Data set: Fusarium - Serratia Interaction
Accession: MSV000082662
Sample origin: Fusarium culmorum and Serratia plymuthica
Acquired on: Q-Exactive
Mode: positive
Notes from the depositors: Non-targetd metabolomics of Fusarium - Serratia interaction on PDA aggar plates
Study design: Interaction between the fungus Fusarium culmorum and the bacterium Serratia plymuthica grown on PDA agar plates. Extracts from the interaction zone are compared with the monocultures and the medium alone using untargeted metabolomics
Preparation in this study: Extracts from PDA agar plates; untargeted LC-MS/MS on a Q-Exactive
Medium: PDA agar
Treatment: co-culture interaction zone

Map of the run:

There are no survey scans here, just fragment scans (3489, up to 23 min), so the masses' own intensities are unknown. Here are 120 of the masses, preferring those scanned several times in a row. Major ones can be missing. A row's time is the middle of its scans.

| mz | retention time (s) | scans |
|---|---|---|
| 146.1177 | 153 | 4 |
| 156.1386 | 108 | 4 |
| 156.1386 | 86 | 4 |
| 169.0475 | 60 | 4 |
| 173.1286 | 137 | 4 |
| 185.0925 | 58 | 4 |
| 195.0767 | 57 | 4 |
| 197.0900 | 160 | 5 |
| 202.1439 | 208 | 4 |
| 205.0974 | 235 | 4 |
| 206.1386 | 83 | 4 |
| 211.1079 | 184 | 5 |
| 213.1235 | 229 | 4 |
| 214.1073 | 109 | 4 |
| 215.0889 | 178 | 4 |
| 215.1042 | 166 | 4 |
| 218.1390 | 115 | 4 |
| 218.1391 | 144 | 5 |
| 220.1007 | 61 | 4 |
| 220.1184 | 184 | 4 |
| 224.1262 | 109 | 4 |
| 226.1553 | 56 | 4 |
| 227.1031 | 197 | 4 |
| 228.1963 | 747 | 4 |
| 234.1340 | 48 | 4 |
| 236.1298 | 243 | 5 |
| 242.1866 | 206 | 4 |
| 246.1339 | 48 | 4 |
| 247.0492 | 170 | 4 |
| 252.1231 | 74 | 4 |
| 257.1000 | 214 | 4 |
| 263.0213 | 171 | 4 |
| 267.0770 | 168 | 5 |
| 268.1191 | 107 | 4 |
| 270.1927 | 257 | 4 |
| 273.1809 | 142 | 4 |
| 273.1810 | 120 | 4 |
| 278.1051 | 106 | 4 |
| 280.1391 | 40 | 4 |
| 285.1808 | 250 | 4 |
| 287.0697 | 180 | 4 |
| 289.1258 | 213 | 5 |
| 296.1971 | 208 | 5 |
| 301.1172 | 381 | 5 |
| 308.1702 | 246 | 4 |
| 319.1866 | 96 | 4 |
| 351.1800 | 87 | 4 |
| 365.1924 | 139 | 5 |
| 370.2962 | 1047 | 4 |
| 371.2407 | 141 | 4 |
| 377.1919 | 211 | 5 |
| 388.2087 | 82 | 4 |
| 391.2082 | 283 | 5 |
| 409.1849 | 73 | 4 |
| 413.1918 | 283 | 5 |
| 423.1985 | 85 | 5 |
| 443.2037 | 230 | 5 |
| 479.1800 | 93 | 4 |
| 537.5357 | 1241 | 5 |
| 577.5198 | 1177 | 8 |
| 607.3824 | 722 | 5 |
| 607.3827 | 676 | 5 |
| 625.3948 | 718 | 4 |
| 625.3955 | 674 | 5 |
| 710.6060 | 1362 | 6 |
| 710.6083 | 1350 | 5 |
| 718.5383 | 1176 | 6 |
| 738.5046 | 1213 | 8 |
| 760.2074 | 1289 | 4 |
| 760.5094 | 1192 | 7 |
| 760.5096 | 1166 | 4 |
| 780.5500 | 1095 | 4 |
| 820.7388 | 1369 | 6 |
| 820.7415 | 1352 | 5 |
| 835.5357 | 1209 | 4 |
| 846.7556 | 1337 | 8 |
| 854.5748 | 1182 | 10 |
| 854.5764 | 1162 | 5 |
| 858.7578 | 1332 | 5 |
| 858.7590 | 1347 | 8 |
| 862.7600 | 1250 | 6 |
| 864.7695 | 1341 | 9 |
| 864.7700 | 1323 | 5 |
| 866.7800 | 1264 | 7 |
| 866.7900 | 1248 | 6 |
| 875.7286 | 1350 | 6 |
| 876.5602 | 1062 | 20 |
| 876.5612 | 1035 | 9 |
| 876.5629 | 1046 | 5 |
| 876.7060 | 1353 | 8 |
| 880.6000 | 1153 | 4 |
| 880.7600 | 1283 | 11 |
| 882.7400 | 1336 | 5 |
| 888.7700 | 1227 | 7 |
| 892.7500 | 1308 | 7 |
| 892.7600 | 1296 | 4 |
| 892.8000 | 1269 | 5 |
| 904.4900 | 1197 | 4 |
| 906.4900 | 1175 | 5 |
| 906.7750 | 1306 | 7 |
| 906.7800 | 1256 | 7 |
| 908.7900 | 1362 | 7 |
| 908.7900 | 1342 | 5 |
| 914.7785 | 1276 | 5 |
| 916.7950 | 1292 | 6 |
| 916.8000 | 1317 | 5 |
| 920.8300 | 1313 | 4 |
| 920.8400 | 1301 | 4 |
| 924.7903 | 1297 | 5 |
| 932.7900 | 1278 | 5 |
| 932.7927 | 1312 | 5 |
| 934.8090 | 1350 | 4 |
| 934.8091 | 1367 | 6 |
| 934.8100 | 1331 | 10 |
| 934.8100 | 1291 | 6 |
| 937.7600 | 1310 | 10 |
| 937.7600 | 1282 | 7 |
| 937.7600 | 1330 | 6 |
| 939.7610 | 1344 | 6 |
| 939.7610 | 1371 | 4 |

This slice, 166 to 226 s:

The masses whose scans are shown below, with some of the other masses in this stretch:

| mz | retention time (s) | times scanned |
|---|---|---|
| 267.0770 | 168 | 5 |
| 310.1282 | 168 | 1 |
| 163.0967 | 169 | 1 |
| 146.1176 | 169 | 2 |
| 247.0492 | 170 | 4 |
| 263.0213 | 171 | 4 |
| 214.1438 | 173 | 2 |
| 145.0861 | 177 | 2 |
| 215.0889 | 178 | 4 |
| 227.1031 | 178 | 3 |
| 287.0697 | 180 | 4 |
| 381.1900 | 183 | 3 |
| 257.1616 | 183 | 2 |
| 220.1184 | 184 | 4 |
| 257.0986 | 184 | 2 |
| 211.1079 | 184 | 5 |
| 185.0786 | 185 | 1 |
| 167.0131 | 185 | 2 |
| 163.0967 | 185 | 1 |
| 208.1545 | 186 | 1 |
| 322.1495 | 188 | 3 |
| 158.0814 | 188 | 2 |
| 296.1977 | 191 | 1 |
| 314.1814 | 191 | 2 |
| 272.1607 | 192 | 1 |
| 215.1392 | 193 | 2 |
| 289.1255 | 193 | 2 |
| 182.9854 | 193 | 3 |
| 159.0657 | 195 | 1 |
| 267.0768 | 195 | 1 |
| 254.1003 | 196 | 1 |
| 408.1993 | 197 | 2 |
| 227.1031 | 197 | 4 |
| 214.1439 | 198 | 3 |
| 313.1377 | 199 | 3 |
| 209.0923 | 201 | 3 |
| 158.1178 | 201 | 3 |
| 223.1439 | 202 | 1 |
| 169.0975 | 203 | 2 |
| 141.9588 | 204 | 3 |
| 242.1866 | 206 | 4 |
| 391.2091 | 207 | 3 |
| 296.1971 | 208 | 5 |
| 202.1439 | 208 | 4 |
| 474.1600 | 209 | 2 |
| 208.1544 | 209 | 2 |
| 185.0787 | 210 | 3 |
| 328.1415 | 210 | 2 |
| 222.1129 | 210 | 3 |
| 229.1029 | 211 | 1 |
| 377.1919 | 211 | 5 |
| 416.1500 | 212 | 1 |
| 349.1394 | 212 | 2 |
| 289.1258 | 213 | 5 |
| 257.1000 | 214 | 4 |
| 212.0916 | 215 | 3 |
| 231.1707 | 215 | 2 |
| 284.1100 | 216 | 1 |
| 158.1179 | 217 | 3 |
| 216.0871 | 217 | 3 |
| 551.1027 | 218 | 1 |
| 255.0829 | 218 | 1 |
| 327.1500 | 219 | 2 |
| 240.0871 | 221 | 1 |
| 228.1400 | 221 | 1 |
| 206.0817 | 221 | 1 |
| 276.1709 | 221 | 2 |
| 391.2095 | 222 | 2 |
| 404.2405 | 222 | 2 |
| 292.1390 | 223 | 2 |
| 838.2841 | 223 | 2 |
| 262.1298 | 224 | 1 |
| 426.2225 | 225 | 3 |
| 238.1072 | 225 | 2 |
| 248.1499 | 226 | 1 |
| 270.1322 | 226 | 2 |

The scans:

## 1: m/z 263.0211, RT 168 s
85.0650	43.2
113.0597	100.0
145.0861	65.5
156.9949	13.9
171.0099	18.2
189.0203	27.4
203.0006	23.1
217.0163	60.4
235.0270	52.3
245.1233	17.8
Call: Losses from the precursor: CO to 235.0270, CH2O2 to 217.0163, C2H4O2 to 203.0006, C2H2O3 to 189.0203.

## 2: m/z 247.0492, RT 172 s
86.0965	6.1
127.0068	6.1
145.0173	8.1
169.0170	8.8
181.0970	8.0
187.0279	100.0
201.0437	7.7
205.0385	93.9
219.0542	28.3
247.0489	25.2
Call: Likely metal adduct ion. Estimated probability 0.53.

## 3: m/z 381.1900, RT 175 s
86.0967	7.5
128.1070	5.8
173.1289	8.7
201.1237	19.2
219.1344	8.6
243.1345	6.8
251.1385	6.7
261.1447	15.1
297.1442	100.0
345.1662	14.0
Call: Ion C15H29N2O9+, likely [M+H]+ of C15H28N2O9; structure open. Estimated probability 0.87.
Peak formulas, by exact mass:
- 86.0967 = C5H12N+
- 128.1070 = C7H14NO+
- 173.1289 = C8H17N2O2+
- 201.1237 = C9H17N2O3+ loss of C6H12O6
- 219.1344 = C9H19N2O4+ loss of C6H10O5
- 243.1345 = C11H19N2O4+ loss of C4H10O5
- 251.1385 = C13H19N2O3+
- 261.1447 = C11H21N2O5+ loss of C4H8O4
- 297.1442 = C14H21N2O5+
- 345.1662 = C15H25N2O7+ loss of 2 H2O

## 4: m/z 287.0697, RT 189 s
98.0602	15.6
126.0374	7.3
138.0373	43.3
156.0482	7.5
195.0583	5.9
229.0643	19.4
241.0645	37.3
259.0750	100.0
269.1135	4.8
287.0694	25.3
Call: Ion C11H15N2O5S+, likely [M+H]+ of C11H14N2O5S; structure open. Estimated probability 0.75.
Peak formulas, by exact mass:
- 98.0602 = C5H8NO+ loss of C6H7NO4S
- 126.0374 = C6H8NS+ loss of C5H7NO5
- 138.0373 = C7H8NS+ loss of C4H7NO5
- 156.0482 = C7H10NOS+ loss of C4H5NO4
- 195.0583 = C9H11N2OS+ loss of C2H4O4
- 229.0643 = C9H13N2O3S+ loss of C2H2O2
- 241.0645 = C10H13N2O3S+ loss of CH2O2
- 259.0750 = C10H15N2O4S+ loss of CO
- 287.0694 = C11H15N2O5S+ precursor

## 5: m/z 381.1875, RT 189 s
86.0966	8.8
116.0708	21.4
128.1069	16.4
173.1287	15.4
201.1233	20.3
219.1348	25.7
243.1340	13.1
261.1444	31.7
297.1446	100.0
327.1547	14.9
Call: Ion C15H29N2O9+, likely [M+H]+ of C15H28N2O9; structure open. Estimated probability 0.75.
Peak formulas, by exact mass:
- 86.0966 = C5H12N+
- 116.0708 = C5H10NO2+
- 128.1069 = C7H14NO+
- 173.1287 = C8H17N2O2+
- 201.1233 = C9H17N2O3+ loss of C6H12O6
- 219.1348 = C9H19N2O4+ loss of C6H10O5
- 243.1340 = C11H19N2O4+ loss of C4H10O5
- 261.1444 = C11H21N2O5+ loss of C4H8O4
- 297.1446 = C14H21N2O5+
- 327.1547 = C15H23N2O6+ loss of 3 H2O

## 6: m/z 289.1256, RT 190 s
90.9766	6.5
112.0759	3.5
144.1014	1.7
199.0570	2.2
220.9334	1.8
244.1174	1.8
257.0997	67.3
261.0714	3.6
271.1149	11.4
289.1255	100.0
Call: Best ion formula, uncertain: C11H22NaO7+. Estimated probability 0.54.
Peak formulas, by exact mass:
- 257.0997 = C10H18NaO6+ loss of CH4O
- 271.1149 = C11H20NaO6+ loss of H2O
- 289.1255 = C11H22NaO7+ precursor

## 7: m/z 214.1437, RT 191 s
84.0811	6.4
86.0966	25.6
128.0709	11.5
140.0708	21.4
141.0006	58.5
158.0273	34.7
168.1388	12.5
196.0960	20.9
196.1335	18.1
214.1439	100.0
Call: Composition C11H20NO3+; not identified further.

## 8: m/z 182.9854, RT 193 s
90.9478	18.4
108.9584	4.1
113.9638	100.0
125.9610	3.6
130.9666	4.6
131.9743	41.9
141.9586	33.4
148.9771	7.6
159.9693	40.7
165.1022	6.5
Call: Likely iron adduct ion: FeC5H7N2O2+. Estimated probability 0.91.

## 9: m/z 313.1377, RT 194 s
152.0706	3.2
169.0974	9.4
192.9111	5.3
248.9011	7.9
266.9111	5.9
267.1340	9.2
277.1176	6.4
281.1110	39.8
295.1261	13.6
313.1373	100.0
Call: Ion C12H22N2NaO6+, likely [M+Na]+ of C12H22N2O6; structure open. Another ion of the same compound would help confirm this. Estimated probability 0.85.
Peak formulas, by exact mass:
- 152.0706 = C8H10NO2+
- 169.0974 = C8H13N2O2+ loss of C4H9NaO4
- 281.1110 = C11H18N2NaO5+ loss of CH4O
- 295.1261 = C12H20N2NaO5+ loss of H2O
- 313.1373 = C12H22N2NaO6+ precursor

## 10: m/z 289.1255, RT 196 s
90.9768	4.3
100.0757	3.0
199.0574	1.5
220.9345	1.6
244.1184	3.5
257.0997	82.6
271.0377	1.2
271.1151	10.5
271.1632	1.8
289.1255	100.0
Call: Best ion formula, uncertain: C11H22NaO7+. Estimated probability 0.54.
Peak formulas, by exact mass:
- 257.0997 = C10H18NaO6+ loss of CH4O
- 271.1151 = C11H20NaO6+ loss of H2O
- 289.1255 = C11H22NaO7+ precursor

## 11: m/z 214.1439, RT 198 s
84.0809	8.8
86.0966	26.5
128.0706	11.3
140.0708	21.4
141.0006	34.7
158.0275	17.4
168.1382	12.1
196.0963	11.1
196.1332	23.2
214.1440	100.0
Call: Composition C11H20NO3+; not identified further. Estimated probability 0.99.
Peak formulas, by exact mass:
- 84.0809 = C5H10N+ loss of C6H10O3
- 86.0966 = C5H12N+ loss of C6H8O3
- 128.0706 = C6H10NO2+ loss of C5H10O
- 140.0708 = C7H10NO2+ loss of C4H10O
- 168.1382 = C10H18NO+ loss of CH2O2
- 196.1332 = C11H18NO2+ loss of H2O
- 214.1440 = C11H20NO3+ precursor

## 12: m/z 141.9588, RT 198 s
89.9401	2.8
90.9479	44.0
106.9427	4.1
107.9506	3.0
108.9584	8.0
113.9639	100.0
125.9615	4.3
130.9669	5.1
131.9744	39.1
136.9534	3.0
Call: Likely inorganic or metal-containing ion. Estimated probability 0.80.

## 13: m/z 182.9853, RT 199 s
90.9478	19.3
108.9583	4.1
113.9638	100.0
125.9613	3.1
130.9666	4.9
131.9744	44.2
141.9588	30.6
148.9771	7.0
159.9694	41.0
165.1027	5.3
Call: Likely inorganic or metal-containing ion. Estimated probability 0.80.

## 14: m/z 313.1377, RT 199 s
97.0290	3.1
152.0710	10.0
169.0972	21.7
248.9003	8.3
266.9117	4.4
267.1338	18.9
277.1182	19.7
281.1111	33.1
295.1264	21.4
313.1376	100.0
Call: Ion C12H22N2NaO6+, likely [M+Na]+ of C12H22N2O6; structure open. Another ion of the same compound would help confirm this. Estimated probability 0.82.
Peak formulas, by exact mass:
- 97.0290 = C5H5O2+
- 152.0710 = C8H10NO2+
- 169.0972 = C8H13N2O2+ loss of C4H9NaO4
- 267.1338 = C11H20N2NaO4+ loss of CH2O2
- 281.1111 = C11H18N2NaO5+ loss of CH4O
- 295.1264 = C12H20N2NaO5+ loss of H2O
- 313.1376 = C12H22N2NaO6+ precursor

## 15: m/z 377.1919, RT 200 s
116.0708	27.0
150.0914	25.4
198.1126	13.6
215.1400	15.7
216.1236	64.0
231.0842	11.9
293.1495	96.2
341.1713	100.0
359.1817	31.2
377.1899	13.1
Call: Ion C16H29N2O8+, likely [M+H]+ of C16H28N2O8; structure open. Estimated probability 0.89.
Chance of each structure for C16H28N2O8 [M+H]+:
- CC(C)C(NCC(=O)C(O)C(O)C(O)CO)C(=O)N1CCCC1C(=O)O (in silico) 9%
- CC(C)C(NCC1(O)OC(CO)C(O)C1O)C(=O)N1CCCC1C(=O)O (in silico) 5%
- something else 86%
Peak formulas, by exact mass:
- 116.0708 = C5H10NO2+
- 150.0914 = C9H12NO+
- 198.1126 = C10H16NO3+ loss of C6H13NO5
- 215.1400 = C10H19N2O3+ loss of C6H10O5
- 216.1236 = C10H18NO4+ loss of C6H11NO4
- 231.0842 = C5H15N2O8+ loss of C11H14
- 293.1495 = C15H21N2O4+
- 341.1713 = C16H25N2O6+ loss of 2 H2O
- 359.1817 = C16H27N2O7+ loss of H2O
- 377.1899 = C16H29N2O8+ precursor

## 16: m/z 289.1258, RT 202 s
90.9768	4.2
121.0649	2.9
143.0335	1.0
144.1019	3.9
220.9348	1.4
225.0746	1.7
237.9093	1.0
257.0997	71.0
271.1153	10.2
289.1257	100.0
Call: Best ion formula, uncertain: C11H22NaO7+. Estimated probability 0.54.
Peak formulas, by exact mass:
- 121.0649 = C8H9O+
- 257.0997 = C10H18NaO6+ loss of CH4O
- 271.1153 = C11H20NaO6+ loss of H2O
- 289.1257 = C11H22NaO7+ precursor

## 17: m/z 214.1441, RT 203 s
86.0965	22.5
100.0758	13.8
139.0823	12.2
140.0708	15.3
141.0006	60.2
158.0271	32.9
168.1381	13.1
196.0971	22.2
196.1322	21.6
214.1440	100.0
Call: Composition C11H20NO3+; not identified further.

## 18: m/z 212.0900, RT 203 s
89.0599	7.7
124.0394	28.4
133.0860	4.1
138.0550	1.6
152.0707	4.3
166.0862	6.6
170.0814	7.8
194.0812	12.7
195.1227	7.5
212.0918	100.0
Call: Ion C10H14NO4+, likely [M+H]+ of C10H13NO4; structure open. Estimated probability 0.84.
Peak formulas, by exact mass:
- 89.0599 = C4H9O2+ loss of C6H5NO2
- 124.0394 = C6H6NO2+ loss of C4H8O2
- 138.0550 = C7H8NO2+ loss of C3H6O2
- 152.0707 = C8H10NO2+ loss of C2H4O2
- 166.0862 = C9H12NO2+ loss of CH2O2
- 170.0814 = C8H12NO3+ loss of C2H2O
- 194.0812 = C10H12NO3+ loss of H2O
- 212.0918 = C10H14NO4+ precursor

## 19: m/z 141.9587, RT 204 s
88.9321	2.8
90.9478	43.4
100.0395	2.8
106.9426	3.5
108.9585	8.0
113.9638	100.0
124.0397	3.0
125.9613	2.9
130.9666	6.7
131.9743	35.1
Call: Likely inorganic or metal-containing ion. Estimated probability 0.80.

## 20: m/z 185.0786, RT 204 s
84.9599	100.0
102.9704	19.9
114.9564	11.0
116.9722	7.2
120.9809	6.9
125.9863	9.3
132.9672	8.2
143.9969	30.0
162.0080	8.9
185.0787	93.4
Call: Likely inorganic or metal-containing ion. Estimated probability 0.80.

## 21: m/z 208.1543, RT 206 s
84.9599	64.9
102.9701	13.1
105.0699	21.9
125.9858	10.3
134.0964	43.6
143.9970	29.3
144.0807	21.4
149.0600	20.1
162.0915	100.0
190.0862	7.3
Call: Best ion formula, uncertain: C9H22NO4+. Another ion of the same compound would help confirm this. Some main peaks are unassigned, so the spectrum may be mixed.

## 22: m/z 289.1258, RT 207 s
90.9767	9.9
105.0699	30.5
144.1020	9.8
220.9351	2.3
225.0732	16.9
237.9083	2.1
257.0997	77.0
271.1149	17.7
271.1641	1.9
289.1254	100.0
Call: Best ion formula, uncertain: C11H22NaO7+. A better scan would help confirm this. Estimated probability 0.67.
Peak formulas, by exact mass:
- 105.0699 = C8H9+
- 257.0997 = C10H18NaO6+ loss of CH4O
- 271.1149 = C11H20NaO6+ loss of H2O
- 289.1254 = C11H22NaO7+ precursor

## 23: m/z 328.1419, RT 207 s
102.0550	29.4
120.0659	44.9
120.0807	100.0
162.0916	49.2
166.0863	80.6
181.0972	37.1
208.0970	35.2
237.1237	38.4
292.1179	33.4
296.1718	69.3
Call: By mass alone: 120.0807 C8H10N+, 120.0659 C4H10NO3+, 102.0550 C4H8NO2+.

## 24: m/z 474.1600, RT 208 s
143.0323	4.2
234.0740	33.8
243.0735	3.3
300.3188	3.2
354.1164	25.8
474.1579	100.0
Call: Ranked ion formulas (unconfirmed): C18H29NNaO12+, score 0.16.

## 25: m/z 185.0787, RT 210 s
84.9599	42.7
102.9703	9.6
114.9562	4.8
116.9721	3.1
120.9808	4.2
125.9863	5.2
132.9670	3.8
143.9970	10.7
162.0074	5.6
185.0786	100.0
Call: Likely inorganic or metal-containing ion. Estimated probability 0.80.

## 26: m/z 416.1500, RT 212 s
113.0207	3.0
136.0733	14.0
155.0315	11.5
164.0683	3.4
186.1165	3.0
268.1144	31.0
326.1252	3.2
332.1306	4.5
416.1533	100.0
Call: Not annotated.

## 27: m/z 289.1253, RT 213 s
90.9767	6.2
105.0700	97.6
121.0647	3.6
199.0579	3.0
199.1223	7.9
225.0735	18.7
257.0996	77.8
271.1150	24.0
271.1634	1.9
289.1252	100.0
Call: Losses from the precursor: H2O to 271.1150, CH4O to 257.0996. By mass alone: 105.0700 C8H9+. Ranked ion formulas (unconfirmed): C17H21O2S+, score 0.42.

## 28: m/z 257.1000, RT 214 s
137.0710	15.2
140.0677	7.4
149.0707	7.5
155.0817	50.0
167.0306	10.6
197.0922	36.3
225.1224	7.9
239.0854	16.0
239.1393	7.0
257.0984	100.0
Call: Best ion formula, uncertain: C10H18NaO6+. Another ion of the same compound would help confirm this.

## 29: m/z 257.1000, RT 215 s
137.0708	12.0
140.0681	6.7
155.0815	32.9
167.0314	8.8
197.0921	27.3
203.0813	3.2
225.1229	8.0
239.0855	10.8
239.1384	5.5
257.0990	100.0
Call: Best ion formula, uncertain: C10H18NaO6+. Another ion of the same compound would help confirm this.

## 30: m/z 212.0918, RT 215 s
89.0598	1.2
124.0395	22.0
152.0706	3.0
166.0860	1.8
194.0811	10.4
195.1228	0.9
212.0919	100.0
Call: Ion C10H14NO4+, likely [M+H]+ of C10H13NO4; structure open. Estimated probability 0.84.
Peak formulas, by exact mass:
- 89.0598 = C4H9O2+ loss of C6H5NO2
- 124.0395 = C6H6NO2+ loss of C4H8O2
- 152.0706 = C8H10NO2+ loss of C2H4O2
- 166.0860 = C9H12NO2+ loss of CH2O2
- 194.0811 = C10H12NO3+ loss of H2O
- 212.0919 = C10H14NO4+ precursor

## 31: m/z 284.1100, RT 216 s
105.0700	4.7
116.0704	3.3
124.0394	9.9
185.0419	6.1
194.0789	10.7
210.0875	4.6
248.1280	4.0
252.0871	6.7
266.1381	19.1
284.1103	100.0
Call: Best ion formula, uncertain: C11H19NNaO6+. Estimated probability 0.51.
Peak formulas, by exact mass:
- 105.0700 = C8H9+
- 116.0704 = C5H10NO2+ loss of C6H9NaO4
- 124.0394 = C6H6NO2+
- 185.0419 = C6H10NaO5+ loss of C5H9NO
- 194.0789 = C8H13NNaO3+ loss of C3H6O3
- 284.1103 = C11H19NNaO6+ precursor

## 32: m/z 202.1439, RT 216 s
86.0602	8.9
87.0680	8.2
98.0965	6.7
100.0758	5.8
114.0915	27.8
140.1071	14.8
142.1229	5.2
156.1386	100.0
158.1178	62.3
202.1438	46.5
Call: Ion C10H20NO3+, likely [M+H]+ of C10H19NO3; structure open. Estimated probability 0.99.
Chance of each structure for C10H19NO3 [M+H]+:
- CC(=O)C(C)NC(CC(C)C)C(=O)O (in silico) 13%
- something else 87%
Peak formulas, by exact mass:
- 86.0602 = C4H8NO+ loss of C6H12O2
- 98.0965 = C6H12N+ loss of C4H8O3
- 100.0758 = C5H10NO+ loss of C5H10O2
- 114.0915 = C6H12NO+ loss of C4H8O2
- 140.1071 = C8H14NO+ loss of C2H6O2
- 142.1229 = C8H16NO+ loss of C2H4O2
- 156.1386 = C9H18NO+ loss of CH2O2
- 158.1178 = C8H16NO2+ loss of C2H4O
- 202.1438 = C10H20NO3+ precursor

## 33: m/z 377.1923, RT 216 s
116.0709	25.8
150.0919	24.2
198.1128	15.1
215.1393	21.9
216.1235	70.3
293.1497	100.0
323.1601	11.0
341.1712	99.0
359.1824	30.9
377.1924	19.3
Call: Ion C16H29N2O8+, likely [M+H]+ of C16H28N2O8; structure open. Estimated probability 0.90. Likely class: Carboxylic acids and derivatives.
Chance of each structure for C16H28N2O8 [M+H]+:
- CC(C)C(NCC(=O)C(O)C(O)C(O)CO)C(=O)N1CCCC1C(=O)O (in silico) 9%
- CC(C)C(NCC1(O)OC(CO)C(O)C1O)C(=O)N1CCCC1C(=O)O (in silico) 5%
- something else 86%
Peak formulas, by exact mass:
- 116.0709 = C5H10NO2+
- 150.0919 = C9H12NO+
- 198.1128 = C10H16NO3+ loss of C6H13NO5
- 215.1393 = C10H19N2O3+ loss of C6H10O5
- 216.1235 = C10H18NO4+ loss of C6H11NO4
- 293.1497 = C15H21N2O4+
- 323.1601 = C16H23N2O5+ loss of 3 H2O
- 341.1712 = C16H25N2O6+ loss of 2 H2O
- 359.1824 = C16H27N2O7+ loss of H2O
- 377.1924 = C16H29N2O8+ precursor

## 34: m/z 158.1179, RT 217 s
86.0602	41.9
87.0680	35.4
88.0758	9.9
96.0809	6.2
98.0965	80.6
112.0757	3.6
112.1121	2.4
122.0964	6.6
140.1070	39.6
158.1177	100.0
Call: Composition C8H16NO2+; not identified further. Estimated probability 1.00.
Peak formulas, by exact mass:
- 86.0602 = C4H8NO+ loss of C4H8O
- 88.0758 = C4H10NO+ loss of C4H6O
- 96.0809 = C6H10N+ loss of C2H6O2
- 98.0965 = C6H12N+ loss of C2H4O2
- 112.0757 = C6H10NO+ loss of C2H6O
- 122.0964 = C8H12N+ loss of 2 H2O
- 140.1070 = C8H14NO+ loss of H2O
- 158.1177 = C8H16NO2+ precursor

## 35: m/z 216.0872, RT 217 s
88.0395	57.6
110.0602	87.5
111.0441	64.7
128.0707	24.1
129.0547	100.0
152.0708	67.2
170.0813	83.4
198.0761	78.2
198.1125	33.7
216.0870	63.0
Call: Ion C9H14NO5+, likely [M+H]+ of C9H13NO5; structure open. Estimated probability 0.76.
Peak formulas, by exact mass:
- 88.0395 = C3H6NO2+ loss of C6H8O3
- 110.0602 = C6H8NO+ loss of C3H6O4
- 111.0441 = C6H7O2+ loss of C3H7NO3
- 128.0707 = C6H10NO2+ loss of C3H4O3
- 129.0547 = C6H9O3+ loss of C3H5NO2
- 152.0708 = C8H10NO2+ loss of CH2O2 + H2O
- 170.0813 = C8H12NO3+ loss of CH2O2
- 198.0761 = C9H12NO4+ loss of H2O
- 216.0870 = C9H14NO5+ precursor

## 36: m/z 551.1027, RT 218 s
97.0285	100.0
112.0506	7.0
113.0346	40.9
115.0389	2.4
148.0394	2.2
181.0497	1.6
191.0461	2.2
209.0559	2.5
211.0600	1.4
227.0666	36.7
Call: Composition C18H24N4O14P+; not identified further. Estimated probability 0.92.
Peak formulas, by exact mass:
- 97.0285 = C5H5O2+
- 112.0506 = C4H6N3O+
- 113.0346 = C4H5N2O2+

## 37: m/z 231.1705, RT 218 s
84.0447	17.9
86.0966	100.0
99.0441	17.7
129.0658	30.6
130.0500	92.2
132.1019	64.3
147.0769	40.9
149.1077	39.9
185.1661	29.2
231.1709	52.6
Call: Ion C11H23N2O3+, likely [M+H]+ of C11H22N2O3; structure open. Estimated probability 0.97. Likely class: Carboxylic acids and derivatives.
Chance of each structure for C11H22N2O3 [M+H]+:
- ValylIsoleucine, CCC(C)C(NC(=O)C(N)C(C)C)C(=O)O 12%
- 2-(5-aminopentanoylamino)-4-methylpentanoic acid, CC(C)CC(NC(=O)CCCCN)C(=O)O 9%
- Valylleucine, CC(C)CC(NC(=O)C(N)C(C)C)C(=O)O 5%
- Leucylvaline, CC(C)CC(N)C(=O)NC(C(=O)O)C(C)C 3%
- something else 71%
Peak formulas, by exact mass:
- 84.0447 = C4H6NO+ loss of C7H17NO2
- 86.0966 = C5H12N+ loss of C6H11NO3
- 99.0441 = C5H7O2+ loss of C6H16N2O
- 129.0658 = C5H9N2O2+ loss of C6H14O
- 130.0500 = C5H8NO3+ loss of C6H15N
- 132.1019 = C6H14NO2+ loss of C5H9NO
- 147.0769 = C5H11N2O3+ loss of C6H12
- 149.1077 = C9H13N2+
- 185.1661 = C10H21N2O+ loss of CH2O2
- 231.1709 = C11H23N2O3+ precursor

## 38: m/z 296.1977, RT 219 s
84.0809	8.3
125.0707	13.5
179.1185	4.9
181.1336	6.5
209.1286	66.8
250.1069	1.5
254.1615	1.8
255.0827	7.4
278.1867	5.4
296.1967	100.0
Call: Ion C15H26N3O3+, likely [M+H]+ of C15H25N3O3; structure open. Estimated probability 0.95.
Peak formulas, by exact mass:
- 84.0809 = C5H10N+
- 125.0707 = C6H9N2O+ loss of C9H17NO2
- 179.1185 = C10H15N2O+ loss of C5H11NO2
- 181.1336 = C10H17N2O+ loss of C5H9NO2
- 209.1286 = C11H17N2O2+ loss of C4H9NO
- 278.1867 = C15H24N3O2+ loss of H2O
- 296.1967 = C15H26N3O3+ precursor

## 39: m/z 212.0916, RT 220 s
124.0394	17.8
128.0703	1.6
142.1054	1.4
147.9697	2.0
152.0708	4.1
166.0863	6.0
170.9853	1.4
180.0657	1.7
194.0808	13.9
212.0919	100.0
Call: Composition C10H14NO4+; not identified further. Estimated probability 1.00.
Peak formulas, by exact mass:
- 124.0394 = C6H6NO2+ loss of C4H8O2
- 128.0703 = C6H10NO2+ loss of C4H4O2
- 152.0708 = C8H10NO2+ loss of C2H4O2
- 166.0863 = C9H12NO2+ loss of CH2O2
- 180.0657 = C9H10NO3+ loss of CH4O
- 194.0808 = C10H12NO3+ loss of H2O
- 212.0919 = C10H14NO4+ precursor

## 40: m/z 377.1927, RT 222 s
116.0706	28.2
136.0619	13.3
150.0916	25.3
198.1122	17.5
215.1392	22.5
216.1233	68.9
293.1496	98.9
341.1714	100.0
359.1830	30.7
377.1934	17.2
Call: Ion C16H29N2O8+, likely [M+H]+ of C16H28N2O8; structure open. Estimated probability 0.89.
Chance of each structure for C16H28N2O8 [M+H]+:
- CC(C)C(NCC(=O)C(O)C(O)C(O)CO)C(=O)N1CCCC1C(=O)O (in silico) 9%
- CC(C)C(NCC1(O)OC(CO)C(O)C1O)C(=O)N1CCCC1C(=O)O (in silico) 5%
- something else 86%
Peak formulas, by exact mass:
- 116.0706 = C5H10NO2+
- 150.0916 = C9H12NO+
- 198.1122 = C10H16NO3+ loss of C6H13NO5
- 215.1392 = C10H19N2O3+ loss of C6H10O5
- 216.1233 = C10H18NO4+ loss of C6H11NO4
- 293.1496 = C15H21N2O4+
- 341.1714 = C16H25N2O6+ loss of 2 H2O
- 359.1830 = C16H27N2O7+ loss of H2O
- 377.1934 = C16H29N2O8+ precursor

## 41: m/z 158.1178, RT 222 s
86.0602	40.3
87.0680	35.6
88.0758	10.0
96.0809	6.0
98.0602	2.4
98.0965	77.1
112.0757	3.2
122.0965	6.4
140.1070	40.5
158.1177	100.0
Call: Composition C8H16NO2+; not identified further. Estimated probability 1.00.
Peak formulas, by exact mass:
- 86.0602 = C4H8NO+ loss of C4H8O
- 88.0758 = C4H10NO+ loss of C4H6O
- 96.0809 = C6H10N+ loss of C2H6O2
- 98.0965 = C6H12N+ loss of C2H4O2
- 112.0757 = C6H10NO+ loss of C2H6O
- 122.0965 = C8H12N+ loss of 2 H2O
- 140.1070 = C8H14NO+ loss of H2O
- 158.1177 = C8H16NO2+ precursor

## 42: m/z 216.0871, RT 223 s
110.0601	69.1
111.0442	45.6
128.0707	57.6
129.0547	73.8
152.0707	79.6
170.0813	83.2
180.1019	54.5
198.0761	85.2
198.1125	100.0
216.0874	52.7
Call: Ion C9H14NO5+, likely [M+H]+ of C9H13NO5; structure open. Estimated probability 0.75.
Peak formulas, by exact mass:
- 110.0601 = C6H8NO+ loss of C3H6O4
- 111.0442 = C6H7O2+ loss of C3H7NO3
- 128.0707 = C6H10NO2+ loss of C3H4O3
- 129.0547 = C6H9O3+ loss of C3H5NO2
- 152.0707 = C8H10NO2+ loss of CH2O2 + H2O
- 170.0813 = C8H12NO3+ loss of CH2O2
- 198.0761 = C9H12NO4+ loss of H2O
- 216.0874 = C9H14NO5+ precursor

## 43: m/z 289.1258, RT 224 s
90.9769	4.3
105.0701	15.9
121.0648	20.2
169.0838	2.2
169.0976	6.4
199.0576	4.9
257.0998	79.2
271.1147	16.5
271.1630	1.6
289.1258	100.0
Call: Losses from the precursor: H2O to 271.1147, CH4O to 257.0998. Ranked ion formulas (unconfirmed): C11H22NaO7+, score 0.56; C17H21O2S+, score 0.33. Top candidate: [M+Na]+ of C11H22O7. If C11H22NaO7+: fragment formulas: 271.1147 C11H20NaO6+, 257.0998 C10H18NaO6+, 199.0576 C7H12NaO5+, 121.0648 C8H9O+, 105.0701 C8H9+.

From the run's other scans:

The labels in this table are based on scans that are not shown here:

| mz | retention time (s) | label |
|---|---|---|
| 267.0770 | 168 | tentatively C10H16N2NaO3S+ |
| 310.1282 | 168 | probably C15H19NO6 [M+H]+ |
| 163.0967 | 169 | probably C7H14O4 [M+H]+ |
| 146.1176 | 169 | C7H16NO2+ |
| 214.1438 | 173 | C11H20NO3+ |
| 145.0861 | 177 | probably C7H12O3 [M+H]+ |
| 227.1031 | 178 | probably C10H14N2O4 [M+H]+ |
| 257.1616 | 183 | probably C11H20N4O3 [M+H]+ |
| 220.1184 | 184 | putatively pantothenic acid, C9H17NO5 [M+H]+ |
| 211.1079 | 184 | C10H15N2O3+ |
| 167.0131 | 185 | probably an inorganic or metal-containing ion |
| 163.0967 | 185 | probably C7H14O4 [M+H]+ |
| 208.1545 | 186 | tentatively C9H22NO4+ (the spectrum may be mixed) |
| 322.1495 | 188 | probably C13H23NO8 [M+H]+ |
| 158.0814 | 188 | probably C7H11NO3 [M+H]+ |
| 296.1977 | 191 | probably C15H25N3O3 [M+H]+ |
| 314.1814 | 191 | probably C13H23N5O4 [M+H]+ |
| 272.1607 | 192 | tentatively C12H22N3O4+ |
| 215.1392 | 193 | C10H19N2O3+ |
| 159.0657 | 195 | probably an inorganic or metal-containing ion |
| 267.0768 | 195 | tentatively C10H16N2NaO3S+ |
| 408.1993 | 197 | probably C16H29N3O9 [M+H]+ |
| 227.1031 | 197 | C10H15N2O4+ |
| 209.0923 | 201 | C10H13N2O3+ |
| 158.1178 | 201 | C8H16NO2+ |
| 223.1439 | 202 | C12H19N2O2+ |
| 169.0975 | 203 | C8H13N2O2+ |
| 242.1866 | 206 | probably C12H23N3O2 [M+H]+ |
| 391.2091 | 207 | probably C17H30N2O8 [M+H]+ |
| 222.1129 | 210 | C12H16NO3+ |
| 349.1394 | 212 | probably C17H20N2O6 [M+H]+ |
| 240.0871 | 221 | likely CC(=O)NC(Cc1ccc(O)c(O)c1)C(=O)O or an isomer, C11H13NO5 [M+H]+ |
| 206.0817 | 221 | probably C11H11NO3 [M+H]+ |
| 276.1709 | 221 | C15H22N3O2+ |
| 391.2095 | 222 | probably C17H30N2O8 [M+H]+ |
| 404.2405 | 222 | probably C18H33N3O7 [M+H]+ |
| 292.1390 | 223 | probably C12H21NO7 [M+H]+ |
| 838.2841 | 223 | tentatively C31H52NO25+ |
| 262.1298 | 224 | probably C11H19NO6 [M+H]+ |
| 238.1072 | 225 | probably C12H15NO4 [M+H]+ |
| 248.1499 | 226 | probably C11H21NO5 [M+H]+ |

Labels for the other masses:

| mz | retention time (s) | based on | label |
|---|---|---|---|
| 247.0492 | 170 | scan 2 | probably a metal adduct ion |
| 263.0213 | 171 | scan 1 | unknown |
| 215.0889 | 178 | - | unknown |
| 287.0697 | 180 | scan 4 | probably C11H14N2O5S [M+H]+ |
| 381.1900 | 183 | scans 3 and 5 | probably C15H28N2O9 [M+H]+ |
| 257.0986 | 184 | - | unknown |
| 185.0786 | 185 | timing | probably [M+Na]+ of the molecule that gives 163.0967 (C7H14O4) |
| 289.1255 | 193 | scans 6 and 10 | tentatively C11H22NaO7+ |
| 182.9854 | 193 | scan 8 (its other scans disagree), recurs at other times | probably an iron adduct ion (perhaps background, or a peak's tail) |
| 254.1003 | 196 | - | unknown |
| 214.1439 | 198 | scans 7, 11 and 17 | probably C11H20NO3+ |
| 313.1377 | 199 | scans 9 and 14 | probably C12H22N2O6 [M+Na]+ |
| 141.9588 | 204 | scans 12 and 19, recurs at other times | probably an inorganic or metal-containing ion (perhaps background, or a peak's tail) |
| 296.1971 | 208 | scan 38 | probably C15H25N3O3 [M+H]+ |
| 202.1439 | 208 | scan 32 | probably C10H19NO3 [M+H]+ |
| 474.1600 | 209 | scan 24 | unknown |
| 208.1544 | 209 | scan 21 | tentatively C9H22NO4+ (the spectrum may be mixed) |
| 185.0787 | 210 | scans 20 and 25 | probably an inorganic or metal-containing ion |
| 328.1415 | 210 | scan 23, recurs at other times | unknown (perhaps background, or a peak's tail) |
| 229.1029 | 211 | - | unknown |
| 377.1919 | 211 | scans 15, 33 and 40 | probably C16H28N2O8 [M+H]+ |
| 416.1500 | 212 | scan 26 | unknown |
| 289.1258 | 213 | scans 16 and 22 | tentatively C11H22NaO7+ |
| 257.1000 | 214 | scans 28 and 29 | tentatively C10H18NaO6+ |
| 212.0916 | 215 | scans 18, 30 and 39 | probably C10H13NO4 [M+H]+ |
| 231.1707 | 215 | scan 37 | probably C11H22N2O3 [M+H]+ |
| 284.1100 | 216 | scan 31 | tentatively C11H19NNaO6+ |
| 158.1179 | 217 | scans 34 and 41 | C8H16NO2+ |
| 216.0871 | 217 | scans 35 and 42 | probably C9H13NO5 [M+H]+ |
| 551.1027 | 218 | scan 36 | C18H24N4O14P+ |
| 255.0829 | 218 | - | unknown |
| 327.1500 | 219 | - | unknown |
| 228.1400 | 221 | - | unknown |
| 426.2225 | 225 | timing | probably [M+Na]+ of the molecule that gives 404.2405 (C18H33N3O7) |
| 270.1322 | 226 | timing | probably [M+Na]+ of the molecule that gives 248.1499 (C11H21NO5) |

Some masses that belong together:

- At 185 s, 2 masses probably come from one molecule, C7H14O4: 163.0967 [M+H]+ and 185.0786 [M+Na]+.
- At 222 s, 2 masses probably come from one molecule, C18H33N3O7: 404.2405 [M+H]+ and 426.2225 [M+Na]+.
- At 226 s, 2 masses probably come from one molecule, C11H21NO5: 248.1499 [M+H]+ and 270.1322 [M+Na]+.